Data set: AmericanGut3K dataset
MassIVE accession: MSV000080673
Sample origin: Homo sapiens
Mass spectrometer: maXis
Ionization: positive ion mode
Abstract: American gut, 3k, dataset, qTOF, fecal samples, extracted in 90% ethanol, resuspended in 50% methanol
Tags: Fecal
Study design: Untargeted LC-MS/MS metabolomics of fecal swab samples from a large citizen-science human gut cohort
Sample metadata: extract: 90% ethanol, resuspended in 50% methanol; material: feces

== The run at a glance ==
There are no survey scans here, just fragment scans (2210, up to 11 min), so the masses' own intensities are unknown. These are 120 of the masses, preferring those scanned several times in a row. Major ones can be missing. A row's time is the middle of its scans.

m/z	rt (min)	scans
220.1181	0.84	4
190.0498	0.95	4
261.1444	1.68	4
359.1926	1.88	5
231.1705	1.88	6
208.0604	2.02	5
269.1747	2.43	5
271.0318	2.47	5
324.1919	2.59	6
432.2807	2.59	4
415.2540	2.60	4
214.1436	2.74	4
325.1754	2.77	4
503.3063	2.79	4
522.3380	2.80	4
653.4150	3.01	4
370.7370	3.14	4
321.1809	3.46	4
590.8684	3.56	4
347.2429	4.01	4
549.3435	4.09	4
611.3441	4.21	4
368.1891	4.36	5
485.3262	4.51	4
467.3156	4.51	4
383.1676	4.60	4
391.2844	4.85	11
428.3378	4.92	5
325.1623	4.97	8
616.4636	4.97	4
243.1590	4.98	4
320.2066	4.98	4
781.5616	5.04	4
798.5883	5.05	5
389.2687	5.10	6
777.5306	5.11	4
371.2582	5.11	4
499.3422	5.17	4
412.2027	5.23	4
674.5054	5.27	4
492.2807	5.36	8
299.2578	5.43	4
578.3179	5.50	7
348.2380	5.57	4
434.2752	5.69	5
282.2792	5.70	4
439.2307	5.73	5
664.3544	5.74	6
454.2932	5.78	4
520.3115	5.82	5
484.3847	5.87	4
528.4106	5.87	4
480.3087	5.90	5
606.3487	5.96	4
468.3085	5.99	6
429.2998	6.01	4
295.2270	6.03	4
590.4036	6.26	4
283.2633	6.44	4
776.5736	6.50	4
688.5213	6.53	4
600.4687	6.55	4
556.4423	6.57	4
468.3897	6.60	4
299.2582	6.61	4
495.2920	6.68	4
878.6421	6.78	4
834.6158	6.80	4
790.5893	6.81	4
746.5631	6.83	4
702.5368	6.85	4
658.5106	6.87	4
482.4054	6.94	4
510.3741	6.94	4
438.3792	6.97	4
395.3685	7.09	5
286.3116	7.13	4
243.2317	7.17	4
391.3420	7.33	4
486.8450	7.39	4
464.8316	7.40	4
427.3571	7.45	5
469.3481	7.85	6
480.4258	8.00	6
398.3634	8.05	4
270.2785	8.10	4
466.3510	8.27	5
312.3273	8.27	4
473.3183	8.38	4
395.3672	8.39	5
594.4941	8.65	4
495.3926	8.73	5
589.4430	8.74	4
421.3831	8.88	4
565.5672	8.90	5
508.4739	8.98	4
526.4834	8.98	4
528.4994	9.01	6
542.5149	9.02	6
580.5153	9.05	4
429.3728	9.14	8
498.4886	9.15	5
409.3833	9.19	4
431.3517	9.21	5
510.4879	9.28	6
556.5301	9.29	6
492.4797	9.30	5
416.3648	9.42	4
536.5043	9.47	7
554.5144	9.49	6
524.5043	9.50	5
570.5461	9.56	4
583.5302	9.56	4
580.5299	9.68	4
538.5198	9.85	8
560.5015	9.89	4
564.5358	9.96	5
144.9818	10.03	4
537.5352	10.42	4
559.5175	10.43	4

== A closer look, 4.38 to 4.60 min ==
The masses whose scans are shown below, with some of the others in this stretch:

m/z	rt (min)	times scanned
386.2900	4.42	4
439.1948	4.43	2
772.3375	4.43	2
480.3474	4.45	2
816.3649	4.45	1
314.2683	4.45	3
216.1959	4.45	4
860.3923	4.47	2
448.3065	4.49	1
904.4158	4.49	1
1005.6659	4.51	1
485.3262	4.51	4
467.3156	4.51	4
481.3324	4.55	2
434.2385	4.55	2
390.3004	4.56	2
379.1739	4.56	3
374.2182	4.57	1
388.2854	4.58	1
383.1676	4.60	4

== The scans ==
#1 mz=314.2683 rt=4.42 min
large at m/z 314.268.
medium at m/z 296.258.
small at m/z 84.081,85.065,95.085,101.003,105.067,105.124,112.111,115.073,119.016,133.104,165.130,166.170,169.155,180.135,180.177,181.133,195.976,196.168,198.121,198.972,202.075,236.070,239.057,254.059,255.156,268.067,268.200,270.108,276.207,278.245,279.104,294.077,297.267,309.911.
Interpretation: Ion formula C18H36NO3+; adduct and structure open. A better scan would help confirm this.

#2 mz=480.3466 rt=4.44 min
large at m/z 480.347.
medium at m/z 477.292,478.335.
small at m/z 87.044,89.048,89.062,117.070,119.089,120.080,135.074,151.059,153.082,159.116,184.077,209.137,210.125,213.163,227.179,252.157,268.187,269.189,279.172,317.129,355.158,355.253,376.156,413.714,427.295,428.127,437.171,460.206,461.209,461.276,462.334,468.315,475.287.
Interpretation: Mass differences fit H2O to 462.334. Small ions: 120.080 C8H10N+, 117.070 C9H9+, 87.044 C4H7O2+.

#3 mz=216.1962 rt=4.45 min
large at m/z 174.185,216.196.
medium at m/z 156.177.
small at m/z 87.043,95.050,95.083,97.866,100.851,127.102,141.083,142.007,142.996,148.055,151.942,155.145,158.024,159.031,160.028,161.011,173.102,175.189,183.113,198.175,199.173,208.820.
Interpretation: Ion formula C12H26NO2+; adduct and structure open. A better scan would help confirm this.
Fragment ions:
216.196 precursor
174.185 C10H24NO+ loss of C2H2O
87.043 C4H7O2+ loss of C8H19N

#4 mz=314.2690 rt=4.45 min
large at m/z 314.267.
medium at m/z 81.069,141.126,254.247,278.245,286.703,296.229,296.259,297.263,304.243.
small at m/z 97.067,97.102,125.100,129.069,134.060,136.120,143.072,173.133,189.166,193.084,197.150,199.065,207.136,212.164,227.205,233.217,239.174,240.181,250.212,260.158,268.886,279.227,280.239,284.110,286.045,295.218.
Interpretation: Ion formula C18H36NO3+; adduct and structure open.

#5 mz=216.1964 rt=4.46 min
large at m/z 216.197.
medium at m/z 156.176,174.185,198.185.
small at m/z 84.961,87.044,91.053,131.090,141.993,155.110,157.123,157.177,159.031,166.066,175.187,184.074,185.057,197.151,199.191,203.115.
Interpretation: Likely formula C12H25NO2 ([M+H]+, ion C12H26NO2+). A better scan would help confirm this.
Candidates for C12H25NO2 [M+H]+, with the chance of each:
CC(=O)NCCCCCCCCCCO (in silico) (0.13)
CCCCCCCCN(CCO)C(C)=O (in silico) (0.04)
none of these (0.83)
Fragment ions:
216.197 precursor
198.185 C12H24NO+ loss of H2O
174.185 C10H24NO+ loss of C2H2O
87.044 C4H7O2+ loss of C8H19N

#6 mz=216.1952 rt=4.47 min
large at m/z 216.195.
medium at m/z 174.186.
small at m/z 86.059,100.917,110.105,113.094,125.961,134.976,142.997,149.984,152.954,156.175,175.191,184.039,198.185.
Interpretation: Ion formula C12H26NO2+; adduct and structure open. A better scan would help confirm this.

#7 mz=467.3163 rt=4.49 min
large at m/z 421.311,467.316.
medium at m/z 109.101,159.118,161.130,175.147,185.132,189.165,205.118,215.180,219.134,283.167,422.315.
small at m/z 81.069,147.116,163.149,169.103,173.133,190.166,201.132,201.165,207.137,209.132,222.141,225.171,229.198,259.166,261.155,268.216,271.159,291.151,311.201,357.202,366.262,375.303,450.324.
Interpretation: Ion formula probably C30H43O4+.

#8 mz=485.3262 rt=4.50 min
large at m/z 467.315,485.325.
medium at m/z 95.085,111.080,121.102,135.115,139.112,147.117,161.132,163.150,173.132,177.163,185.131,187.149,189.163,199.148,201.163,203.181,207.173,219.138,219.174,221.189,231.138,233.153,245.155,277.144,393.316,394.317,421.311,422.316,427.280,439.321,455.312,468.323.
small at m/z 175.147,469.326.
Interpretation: Tentatively C=C(C)C1CCC2(C(=O)O)CCC3(C(=O)O)C(CCC4C5(C)CCC(=O)C(C)(C)C5CCC43C)C12 (C30H44O5, [M+H]+).
Candidates for C30H44O5 [M+H]+, with the chance of each:
C=C(C)C1CCC2(C(=O)O)CCC3(C(=O)O)C(CCC4C5(C)CCC(=O)C(C)(C)C5CCC43C)C12 (0.52)
none of these (0.48)
Fragment ions:
485.325 precursor
468.323 C30H44O4+•
467.315 C30H43O4+ loss of H2O
439.321 C29H43O3+ loss of CH2O2
233.153 C15H21O2+
231.138 C15H19O2+
221.189 C15H25O+
219.174 C15H23O+
219.138 C14H19O2+
207.173 C14H23O+
201.163 C15H21+
199.148 C15H19+
189.163 C14H21+
177.163 C13H21+
175.147 C13H19+
173.132 C13H17+
161.132 C12H17+
147.117 C11H15+
139.112 C9H15O+
121.102 C9H13+
111.080 C7H11O+
95.085 C7H11+

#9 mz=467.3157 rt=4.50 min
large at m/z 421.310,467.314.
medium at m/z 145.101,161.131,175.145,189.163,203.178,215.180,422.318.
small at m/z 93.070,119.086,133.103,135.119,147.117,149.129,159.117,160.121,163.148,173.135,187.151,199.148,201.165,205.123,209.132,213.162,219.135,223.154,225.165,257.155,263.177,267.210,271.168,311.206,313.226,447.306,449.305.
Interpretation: Elutes with scan 8, and the two masses fit one molecule, C30H44O5, as [M+H]+ there and [M+H-H2O]+ here. That would make the ion C30H43O4+.
Fragment ions:
467.314 precursor
449.305 C30H41O3+ loss of H2O
422.318 C29H42O2+•
421.310 C29H41O2+ loss of CH2O2
271.168 C18H23O2+ loss of C12H20O2
267.210 C20H27+
213.162 C16H21+
209.132 C16H17+
203.178 C15H23+
199.148 C15H19+
189.163 C14H21+
163.148 C12H19+
161.131 C12H17+
159.117 C12H15+
147.117 C11H15+
145.101 C11H13+
93.070 C7H9+

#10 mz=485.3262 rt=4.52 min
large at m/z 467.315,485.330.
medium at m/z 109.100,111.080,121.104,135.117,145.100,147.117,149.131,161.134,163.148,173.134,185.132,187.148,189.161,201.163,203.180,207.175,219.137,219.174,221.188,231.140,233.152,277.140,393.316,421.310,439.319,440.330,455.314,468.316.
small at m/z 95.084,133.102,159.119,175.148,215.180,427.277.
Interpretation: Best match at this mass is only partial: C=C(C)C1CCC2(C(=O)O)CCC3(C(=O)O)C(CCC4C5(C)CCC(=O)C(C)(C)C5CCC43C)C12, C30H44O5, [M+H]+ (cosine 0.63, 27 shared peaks). Formula candidates: C30H45O5+, score 0.96. If C30H45O5+: assigned product ions: 467.315 C30H43O4+, 455.314 C29H43O4+, 439.319 C29H43O3+, 421.310 C29H41O2+, 233.152 C15H21O2+, 219.174 C15H23O+, 219.137 C14H19O2+, 207.175 C14H23O+, 201.163 C15H21+, 187.148 C14H19+, 185.132 C14H17+, 175.148 C13H19+, 163.148 C12H19+, 149.131 C11H17+, 147.117 C11H15+, 111.080 C7H11O+. Mass differences fit H2O to 467.315, CH2O to 455.314, CH2O2 to 439.319, CH2O2 + H2O to 421.310.

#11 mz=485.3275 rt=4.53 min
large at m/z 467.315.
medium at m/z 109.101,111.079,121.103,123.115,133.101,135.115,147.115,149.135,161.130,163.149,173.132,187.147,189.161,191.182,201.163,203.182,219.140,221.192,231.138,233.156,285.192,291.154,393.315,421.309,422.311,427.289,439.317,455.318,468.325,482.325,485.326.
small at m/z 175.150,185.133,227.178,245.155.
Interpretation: Ion formula C30H45O5+; adduct and structure open.

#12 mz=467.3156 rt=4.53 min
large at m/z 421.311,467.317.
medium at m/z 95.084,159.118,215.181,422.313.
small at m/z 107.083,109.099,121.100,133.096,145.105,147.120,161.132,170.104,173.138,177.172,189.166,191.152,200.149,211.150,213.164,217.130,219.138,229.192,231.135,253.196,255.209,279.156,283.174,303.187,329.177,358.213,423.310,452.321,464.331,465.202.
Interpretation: Elutes with scan 8, and together they fit one molecule, C30H44O5, as [M+H]+ there and [M+H-H2O]+ here. That would make the ion C30H43O4+.

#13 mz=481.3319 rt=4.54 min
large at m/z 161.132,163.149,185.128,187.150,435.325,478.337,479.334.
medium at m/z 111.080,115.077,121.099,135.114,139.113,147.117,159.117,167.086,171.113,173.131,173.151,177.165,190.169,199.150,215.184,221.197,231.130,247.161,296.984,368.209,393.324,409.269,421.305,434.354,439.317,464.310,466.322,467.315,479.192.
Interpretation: Mass differences fit CH2O2 to 435.325. Small ions: 171.113 C8H15N2O2+, 161.132 C12H17+, 159.117 C12H15+, 147.117 C11H15+, 111.080 C7H11O+.

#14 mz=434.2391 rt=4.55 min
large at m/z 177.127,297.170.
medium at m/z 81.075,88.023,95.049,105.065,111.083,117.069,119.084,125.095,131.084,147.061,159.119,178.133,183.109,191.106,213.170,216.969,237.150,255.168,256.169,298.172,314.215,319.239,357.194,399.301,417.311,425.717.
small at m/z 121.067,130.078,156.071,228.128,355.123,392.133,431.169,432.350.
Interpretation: Ion formula probably C20H36NO9+. A better scan would help confirm this.

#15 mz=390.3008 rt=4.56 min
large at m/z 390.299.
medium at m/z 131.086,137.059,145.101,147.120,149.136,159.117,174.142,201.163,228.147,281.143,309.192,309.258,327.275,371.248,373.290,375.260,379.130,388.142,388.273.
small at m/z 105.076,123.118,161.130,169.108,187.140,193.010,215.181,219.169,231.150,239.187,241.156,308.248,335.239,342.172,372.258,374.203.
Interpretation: Ion formula probably C24H40NO3+. A better scan would help confirm this.

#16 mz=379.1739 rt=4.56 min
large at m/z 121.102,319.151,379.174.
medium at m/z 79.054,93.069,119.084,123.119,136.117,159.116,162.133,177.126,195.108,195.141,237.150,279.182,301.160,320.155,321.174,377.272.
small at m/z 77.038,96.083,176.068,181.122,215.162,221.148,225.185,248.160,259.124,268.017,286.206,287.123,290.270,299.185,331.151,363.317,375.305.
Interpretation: Mass differences fit C2H4O2 to 319.151. Small ions: 159.116 C12H15+, 93.069 C7H9+, 79.054 C6H7+.

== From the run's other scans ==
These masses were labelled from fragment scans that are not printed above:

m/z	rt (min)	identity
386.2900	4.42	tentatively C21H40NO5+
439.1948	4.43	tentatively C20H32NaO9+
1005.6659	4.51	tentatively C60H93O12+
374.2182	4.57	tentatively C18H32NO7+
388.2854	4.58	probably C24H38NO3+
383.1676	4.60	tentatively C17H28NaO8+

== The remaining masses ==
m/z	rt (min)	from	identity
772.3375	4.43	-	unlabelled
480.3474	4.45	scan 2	unlabelled
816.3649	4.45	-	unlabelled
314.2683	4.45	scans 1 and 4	probably C18H36NO3+
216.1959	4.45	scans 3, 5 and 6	probably C12H25NO2 [M+H]+
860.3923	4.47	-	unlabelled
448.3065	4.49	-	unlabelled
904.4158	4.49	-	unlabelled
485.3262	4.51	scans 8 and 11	tentatively C=C(C)C1CCC2(C(=O)O)CCC3(C(=O)O)C(CCC4C5(C)CCC(=O)C(C)(C)C5CCC43C)C12, C30H44O5 [M+H]+
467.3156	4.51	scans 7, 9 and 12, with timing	probably [M+H-H2O]+ of the molecule that gives 485.3262 (C30H44O5)
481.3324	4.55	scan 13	unlabelled
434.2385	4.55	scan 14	tentatively C20H36NO9+
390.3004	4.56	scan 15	tentatively C24H40NO3+
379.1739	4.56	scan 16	unlabelled

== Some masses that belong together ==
- At 4.51 min, 2 masses probably come from one molecule, tentatively C=C(C)C1CCC2(C(=O)O)CCC3(C(=O)O)C(CCC4C5(C)CCC(=O)C(C)(C)C5CCC43C)C12 (C30H44O5): 485.3262 [M+H]+ and 467.3156 [M+H-H2O]+.